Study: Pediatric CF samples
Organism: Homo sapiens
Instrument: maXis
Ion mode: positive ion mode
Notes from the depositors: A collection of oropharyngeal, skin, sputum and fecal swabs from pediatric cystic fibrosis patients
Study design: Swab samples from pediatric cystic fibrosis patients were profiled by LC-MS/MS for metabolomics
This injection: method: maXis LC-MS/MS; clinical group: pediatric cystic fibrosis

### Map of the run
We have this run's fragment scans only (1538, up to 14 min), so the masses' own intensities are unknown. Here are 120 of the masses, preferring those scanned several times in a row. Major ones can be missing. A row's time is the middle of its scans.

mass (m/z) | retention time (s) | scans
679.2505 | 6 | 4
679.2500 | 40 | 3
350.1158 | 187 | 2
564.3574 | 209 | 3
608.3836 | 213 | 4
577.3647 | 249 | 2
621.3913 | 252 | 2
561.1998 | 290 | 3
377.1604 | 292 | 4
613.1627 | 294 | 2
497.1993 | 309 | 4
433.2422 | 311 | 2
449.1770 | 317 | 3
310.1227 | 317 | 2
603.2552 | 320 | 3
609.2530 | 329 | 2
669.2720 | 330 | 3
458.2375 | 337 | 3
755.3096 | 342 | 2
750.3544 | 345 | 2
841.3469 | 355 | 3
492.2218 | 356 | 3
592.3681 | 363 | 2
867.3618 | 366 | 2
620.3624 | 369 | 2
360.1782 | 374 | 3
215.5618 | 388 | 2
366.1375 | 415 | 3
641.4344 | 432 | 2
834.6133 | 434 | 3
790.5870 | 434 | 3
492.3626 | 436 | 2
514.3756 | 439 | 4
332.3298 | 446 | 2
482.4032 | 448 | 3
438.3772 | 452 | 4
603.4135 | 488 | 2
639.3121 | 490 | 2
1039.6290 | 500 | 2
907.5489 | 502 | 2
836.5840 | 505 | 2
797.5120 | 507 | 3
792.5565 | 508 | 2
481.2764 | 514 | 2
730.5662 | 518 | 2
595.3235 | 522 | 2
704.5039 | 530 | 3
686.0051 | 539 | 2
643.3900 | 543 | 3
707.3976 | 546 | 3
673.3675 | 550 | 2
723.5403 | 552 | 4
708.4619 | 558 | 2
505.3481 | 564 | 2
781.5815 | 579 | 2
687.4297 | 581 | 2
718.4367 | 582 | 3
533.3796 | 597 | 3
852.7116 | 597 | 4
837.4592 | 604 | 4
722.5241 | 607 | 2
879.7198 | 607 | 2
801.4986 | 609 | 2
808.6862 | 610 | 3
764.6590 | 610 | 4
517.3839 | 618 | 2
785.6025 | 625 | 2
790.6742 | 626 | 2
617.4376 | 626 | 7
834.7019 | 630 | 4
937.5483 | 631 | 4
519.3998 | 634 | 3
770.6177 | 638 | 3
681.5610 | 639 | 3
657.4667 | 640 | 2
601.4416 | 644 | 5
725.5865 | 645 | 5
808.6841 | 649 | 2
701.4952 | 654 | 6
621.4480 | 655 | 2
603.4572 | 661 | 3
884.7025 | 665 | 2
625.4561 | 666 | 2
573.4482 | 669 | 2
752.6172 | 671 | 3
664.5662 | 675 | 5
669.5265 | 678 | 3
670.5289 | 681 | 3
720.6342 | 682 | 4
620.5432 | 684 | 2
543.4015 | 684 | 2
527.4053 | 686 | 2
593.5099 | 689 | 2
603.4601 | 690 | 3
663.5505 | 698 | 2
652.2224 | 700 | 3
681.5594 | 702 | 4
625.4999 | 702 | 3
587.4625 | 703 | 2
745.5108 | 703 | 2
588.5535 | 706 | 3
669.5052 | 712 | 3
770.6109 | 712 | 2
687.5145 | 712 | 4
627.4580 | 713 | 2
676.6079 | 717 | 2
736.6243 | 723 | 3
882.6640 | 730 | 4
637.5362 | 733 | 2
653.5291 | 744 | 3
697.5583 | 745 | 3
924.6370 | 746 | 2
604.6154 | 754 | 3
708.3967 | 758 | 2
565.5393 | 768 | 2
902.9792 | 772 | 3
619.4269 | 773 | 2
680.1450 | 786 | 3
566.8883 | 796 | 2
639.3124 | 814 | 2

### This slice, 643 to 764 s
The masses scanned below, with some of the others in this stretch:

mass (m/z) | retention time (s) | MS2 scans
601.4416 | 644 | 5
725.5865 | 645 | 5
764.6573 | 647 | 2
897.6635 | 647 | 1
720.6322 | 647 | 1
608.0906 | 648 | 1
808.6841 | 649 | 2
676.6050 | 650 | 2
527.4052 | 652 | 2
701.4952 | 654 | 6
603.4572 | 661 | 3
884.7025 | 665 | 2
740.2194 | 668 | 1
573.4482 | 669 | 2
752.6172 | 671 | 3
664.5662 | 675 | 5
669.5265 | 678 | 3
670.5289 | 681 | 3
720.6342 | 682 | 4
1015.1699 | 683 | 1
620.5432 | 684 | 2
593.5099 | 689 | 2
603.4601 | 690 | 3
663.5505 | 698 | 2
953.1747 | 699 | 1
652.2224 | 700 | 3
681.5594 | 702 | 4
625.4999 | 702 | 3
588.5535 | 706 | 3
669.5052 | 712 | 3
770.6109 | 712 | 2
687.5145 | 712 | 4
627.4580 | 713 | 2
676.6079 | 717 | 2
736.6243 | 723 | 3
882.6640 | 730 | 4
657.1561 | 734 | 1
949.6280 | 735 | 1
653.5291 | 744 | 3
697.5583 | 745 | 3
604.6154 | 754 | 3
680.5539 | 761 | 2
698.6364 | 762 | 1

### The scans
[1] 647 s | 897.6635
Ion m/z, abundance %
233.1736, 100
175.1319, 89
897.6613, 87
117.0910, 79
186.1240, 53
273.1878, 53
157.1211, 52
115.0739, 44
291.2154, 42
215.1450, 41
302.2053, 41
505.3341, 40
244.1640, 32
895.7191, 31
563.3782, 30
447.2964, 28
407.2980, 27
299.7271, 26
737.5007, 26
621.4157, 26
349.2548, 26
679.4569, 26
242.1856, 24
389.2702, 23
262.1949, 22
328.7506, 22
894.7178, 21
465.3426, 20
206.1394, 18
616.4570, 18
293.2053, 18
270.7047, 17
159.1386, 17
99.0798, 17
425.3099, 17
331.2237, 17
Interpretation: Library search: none. No confident formula. Low-mass fragments fit 117.0910 C6H13O2+.

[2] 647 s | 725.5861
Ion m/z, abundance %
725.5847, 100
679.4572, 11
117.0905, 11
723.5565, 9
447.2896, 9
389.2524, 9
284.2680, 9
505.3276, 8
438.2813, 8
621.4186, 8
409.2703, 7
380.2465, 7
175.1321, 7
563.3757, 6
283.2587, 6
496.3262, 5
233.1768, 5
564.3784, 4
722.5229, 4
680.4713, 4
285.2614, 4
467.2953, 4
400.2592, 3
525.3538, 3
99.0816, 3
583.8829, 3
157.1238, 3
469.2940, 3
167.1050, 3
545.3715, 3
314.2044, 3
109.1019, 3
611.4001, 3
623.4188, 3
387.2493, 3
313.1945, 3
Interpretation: Ion formula probably C41H82NaO8+. Another ion of the same compound would help confirm this.

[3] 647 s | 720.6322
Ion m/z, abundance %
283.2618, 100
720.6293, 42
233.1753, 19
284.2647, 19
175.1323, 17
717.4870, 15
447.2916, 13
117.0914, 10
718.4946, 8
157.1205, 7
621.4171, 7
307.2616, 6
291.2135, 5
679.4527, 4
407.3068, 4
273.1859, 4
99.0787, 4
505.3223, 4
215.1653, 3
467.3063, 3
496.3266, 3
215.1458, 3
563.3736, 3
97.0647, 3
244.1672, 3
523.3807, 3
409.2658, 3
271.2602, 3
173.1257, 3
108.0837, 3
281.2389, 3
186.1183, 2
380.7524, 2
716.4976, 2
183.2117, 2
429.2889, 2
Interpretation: Tentatively CCCCCCCCCCCCCCCC(=O)OCCOCCOCCOCCOCCOCCOCCCCCCCCCCCCC or a related isomer (C41H82O8, [M+NH4]+). A better scan would help confirm this. (p = 0.59).
Annotated peaks: 117.0914 = C6H13O2+ | 175.1323 = C9H19O3+ | 233.1753 = C12H25O4+ | 283.2618 = C18H35O2+ | 307.2616 = C20H35O2+ | 720.6293 = C41H86NO8+ precursor

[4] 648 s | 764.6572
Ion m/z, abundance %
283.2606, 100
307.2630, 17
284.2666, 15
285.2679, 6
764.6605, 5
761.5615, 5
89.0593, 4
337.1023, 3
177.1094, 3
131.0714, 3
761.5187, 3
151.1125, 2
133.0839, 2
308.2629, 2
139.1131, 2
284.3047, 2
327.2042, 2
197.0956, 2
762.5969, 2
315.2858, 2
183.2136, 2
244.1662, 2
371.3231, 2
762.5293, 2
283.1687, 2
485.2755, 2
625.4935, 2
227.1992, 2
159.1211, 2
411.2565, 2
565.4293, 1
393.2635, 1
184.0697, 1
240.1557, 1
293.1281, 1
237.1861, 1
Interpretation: Ion formula probably C43H90NO9+. A better scan would help confirm this.

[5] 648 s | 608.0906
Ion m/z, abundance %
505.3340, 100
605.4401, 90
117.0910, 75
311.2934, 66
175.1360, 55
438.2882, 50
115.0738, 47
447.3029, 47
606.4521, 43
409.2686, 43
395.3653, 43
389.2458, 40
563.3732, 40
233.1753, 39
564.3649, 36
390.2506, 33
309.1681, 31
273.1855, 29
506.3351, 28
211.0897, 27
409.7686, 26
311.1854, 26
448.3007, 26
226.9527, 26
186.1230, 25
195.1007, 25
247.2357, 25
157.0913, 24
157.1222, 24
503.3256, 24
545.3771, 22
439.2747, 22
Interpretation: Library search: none. No confident formula. Low-mass fragments fit 157.1222 C9H17O2+, 117.0910 C6H13O2+.

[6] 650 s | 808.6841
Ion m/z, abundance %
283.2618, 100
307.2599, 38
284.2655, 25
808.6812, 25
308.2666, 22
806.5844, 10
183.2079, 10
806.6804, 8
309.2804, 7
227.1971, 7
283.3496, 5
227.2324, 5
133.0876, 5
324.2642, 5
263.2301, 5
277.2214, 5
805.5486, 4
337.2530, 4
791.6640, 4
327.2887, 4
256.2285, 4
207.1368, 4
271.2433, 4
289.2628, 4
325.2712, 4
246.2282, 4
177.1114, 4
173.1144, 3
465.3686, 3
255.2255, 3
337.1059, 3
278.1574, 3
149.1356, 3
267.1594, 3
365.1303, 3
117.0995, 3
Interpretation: Ion formula probably C45H94NO10+. A better scan would help confirm this.

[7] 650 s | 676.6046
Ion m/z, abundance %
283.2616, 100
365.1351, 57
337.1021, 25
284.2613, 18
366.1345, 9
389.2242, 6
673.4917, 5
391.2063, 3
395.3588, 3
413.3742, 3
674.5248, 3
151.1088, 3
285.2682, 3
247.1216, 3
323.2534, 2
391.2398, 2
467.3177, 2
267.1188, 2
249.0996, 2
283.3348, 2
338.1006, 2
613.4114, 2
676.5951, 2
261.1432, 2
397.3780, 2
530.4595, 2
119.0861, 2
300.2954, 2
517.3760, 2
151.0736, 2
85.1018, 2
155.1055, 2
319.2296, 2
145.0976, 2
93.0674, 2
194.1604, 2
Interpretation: [M+NH4]+ of C39H78O7; probably CCCCCCCCCCCCCCCC(=O)OCCOCCOCCOCCOCCOCCCCCCCCCCCCC or a near isomer. (p = 0.71).
Annotated peaks: 283.2616 = C18H35O2+

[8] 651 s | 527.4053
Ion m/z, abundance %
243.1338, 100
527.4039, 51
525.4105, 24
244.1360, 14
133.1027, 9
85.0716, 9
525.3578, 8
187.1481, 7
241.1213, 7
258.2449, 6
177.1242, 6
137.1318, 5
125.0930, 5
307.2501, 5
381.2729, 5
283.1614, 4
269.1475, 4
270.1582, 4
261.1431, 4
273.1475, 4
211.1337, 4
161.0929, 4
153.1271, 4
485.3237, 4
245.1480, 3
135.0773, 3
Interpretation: Ion formula probably C32H56NaO4+. (p = 0.54).
Annotated peaks: 125.0930 = C6H14NaO+ | 137.1318 = C10H17+ | 177.1242 = C10H18NaO+ | 187.1481 = C14H19+ | 243.1338 = C14H20NaO2+ | 527.4039 = C32H56NaO4+ precursor

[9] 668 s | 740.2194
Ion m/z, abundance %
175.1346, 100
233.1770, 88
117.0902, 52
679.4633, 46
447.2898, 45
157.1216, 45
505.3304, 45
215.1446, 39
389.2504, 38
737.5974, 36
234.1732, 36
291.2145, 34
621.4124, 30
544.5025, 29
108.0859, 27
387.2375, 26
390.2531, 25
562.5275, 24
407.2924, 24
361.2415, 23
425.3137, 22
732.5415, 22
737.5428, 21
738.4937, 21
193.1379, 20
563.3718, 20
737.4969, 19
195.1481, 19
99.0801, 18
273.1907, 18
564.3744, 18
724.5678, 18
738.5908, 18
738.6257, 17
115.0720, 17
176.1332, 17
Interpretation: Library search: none. No confident formula. Low-mass fragments fit 99.0801 C6H11O+.

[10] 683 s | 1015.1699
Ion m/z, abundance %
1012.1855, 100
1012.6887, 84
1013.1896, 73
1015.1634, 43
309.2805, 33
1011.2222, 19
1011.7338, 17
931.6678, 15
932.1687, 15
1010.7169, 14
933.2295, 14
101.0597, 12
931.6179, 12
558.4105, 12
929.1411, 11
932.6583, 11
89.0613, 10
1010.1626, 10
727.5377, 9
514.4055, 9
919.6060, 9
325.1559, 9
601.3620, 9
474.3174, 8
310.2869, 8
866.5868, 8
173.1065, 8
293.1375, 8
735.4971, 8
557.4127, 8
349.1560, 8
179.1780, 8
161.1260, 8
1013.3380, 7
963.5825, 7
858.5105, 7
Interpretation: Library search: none. No confident formula. Low-mass fragments fit 173.1065 C11H13N2+, 101.0597 C5H9O2+.

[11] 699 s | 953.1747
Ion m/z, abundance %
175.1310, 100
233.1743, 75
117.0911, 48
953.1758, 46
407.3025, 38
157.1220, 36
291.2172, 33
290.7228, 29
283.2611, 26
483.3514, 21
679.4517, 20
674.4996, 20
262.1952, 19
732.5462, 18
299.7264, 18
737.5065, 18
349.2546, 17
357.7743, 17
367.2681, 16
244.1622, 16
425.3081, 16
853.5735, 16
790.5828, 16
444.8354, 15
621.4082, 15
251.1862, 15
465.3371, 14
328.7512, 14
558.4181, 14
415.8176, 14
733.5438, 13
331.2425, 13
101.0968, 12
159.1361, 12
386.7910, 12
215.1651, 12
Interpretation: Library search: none. No confident formula. Low-mass fragments fit 157.1220 C9H17O2+, 117.0911 C6H13O2+.

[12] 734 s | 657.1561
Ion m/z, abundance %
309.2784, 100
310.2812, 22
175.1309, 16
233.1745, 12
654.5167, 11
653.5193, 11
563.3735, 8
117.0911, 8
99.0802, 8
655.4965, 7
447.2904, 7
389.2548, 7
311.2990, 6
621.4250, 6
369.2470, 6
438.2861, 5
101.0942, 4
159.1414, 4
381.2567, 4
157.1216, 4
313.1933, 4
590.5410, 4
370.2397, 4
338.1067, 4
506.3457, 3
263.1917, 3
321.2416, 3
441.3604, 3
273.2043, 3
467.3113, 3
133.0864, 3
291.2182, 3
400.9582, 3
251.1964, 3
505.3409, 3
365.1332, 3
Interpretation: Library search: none. No confident formula. Low-mass fragments fit 117.0911 C6H13O2+, 99.0802 C6H11O+.

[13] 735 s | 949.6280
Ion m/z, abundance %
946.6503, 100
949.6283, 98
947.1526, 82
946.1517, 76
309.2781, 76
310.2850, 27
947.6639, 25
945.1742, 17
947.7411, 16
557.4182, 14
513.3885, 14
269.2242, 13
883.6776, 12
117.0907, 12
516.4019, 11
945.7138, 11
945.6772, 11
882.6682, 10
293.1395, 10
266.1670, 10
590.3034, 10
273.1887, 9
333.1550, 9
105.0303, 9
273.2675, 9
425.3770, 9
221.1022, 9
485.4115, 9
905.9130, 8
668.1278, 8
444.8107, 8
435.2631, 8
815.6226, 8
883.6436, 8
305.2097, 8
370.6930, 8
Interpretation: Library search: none. No confident formula. Low-mass fragments fit 117.0907 C6H13O2+.

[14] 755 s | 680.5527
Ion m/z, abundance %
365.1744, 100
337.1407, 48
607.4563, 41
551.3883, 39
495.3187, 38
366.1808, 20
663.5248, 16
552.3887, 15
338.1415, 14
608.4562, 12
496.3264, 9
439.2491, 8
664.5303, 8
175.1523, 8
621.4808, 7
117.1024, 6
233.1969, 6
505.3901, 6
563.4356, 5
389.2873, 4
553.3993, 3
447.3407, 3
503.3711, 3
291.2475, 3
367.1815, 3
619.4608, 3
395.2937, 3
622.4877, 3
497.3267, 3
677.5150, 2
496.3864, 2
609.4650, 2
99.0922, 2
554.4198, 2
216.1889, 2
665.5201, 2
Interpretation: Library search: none. No confident formula. Neutral losses: NH3 to 663.5248. Low-mass fragments fit 117.1024 C5H13N2O+.

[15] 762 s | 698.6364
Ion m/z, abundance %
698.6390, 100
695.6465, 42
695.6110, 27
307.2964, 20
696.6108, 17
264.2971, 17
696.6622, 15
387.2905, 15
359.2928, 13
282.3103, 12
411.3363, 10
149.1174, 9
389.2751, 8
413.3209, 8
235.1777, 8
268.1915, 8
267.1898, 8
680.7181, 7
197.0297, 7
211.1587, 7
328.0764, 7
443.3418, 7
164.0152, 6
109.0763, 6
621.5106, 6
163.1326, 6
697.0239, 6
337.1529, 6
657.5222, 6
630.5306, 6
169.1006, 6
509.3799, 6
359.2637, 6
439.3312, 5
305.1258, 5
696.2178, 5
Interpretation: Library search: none. No confident formula. Low-mass fragments fit 169.1006 C13H13+, 163.1326 C8H19O3+, 149.1174 C7H17O3+, 109.0763 C6H9N2+.

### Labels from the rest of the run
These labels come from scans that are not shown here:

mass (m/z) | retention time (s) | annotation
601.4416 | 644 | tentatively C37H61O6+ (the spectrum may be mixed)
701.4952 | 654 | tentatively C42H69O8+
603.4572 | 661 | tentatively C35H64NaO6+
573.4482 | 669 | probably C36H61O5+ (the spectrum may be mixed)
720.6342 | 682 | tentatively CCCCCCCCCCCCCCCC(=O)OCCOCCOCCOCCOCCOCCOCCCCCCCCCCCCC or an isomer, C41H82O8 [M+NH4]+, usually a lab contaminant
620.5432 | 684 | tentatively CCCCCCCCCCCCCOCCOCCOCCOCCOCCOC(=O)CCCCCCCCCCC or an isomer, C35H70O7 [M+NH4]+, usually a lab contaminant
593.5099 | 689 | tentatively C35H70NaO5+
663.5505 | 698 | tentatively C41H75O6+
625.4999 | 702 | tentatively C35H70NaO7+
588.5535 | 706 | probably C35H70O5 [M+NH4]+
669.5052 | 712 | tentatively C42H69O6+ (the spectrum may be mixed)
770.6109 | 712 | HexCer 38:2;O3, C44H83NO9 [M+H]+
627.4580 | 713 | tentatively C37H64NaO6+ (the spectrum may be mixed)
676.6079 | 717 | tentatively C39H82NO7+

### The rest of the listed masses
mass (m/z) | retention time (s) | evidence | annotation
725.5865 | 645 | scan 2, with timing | probably [M+Na]+ of the molecule that gives 720.6322 (C41H82O8), usually a lab contaminant
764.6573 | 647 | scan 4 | tentatively C43H90NO9+
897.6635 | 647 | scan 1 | unassigned
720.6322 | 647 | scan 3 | tentatively CCCCCCCCCCCCCCCC(=O)OCCOCCOCCOCCOCCOCCOCCCCCCCCCCCCC or an isomer, C41H82O8 [M+NH4]+, usually a lab contaminant
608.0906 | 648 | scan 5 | unassigned
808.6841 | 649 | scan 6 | tentatively C45H94NO10+
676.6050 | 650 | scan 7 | likely CCCCCCCCCCCCCCCC(=O)OCCOCCOCCOCCOCCOCCCCCCCCCCCCC or an isomer, C39H78O7 [M+NH4]+, usually a lab contaminant
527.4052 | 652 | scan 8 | tentatively C32H56NaO4+
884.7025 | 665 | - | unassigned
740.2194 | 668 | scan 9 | unassigned
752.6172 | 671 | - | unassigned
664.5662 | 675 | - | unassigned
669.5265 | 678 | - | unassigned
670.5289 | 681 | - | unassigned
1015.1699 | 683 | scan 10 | unassigned
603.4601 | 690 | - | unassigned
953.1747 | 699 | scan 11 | unassigned
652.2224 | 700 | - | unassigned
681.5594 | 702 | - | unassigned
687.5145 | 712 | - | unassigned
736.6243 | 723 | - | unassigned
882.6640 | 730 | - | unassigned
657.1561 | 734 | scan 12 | unassigned
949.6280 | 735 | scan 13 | unassigned
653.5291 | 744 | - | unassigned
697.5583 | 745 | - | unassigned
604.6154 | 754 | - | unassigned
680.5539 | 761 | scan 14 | unassigned
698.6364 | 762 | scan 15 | unassigned

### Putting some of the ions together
- At 647 s, 2 masses probably come from one molecule, tentatively CCCCCCCCCCCCCCCC(=O)OCCOCCOCCOCCOCCOCCOCCCCCCCCCCCCC or an isomer (C41H82O8), usually a lab contaminant: 720.6322 [M+NH4]+ and 725.5865 [M+Na]+.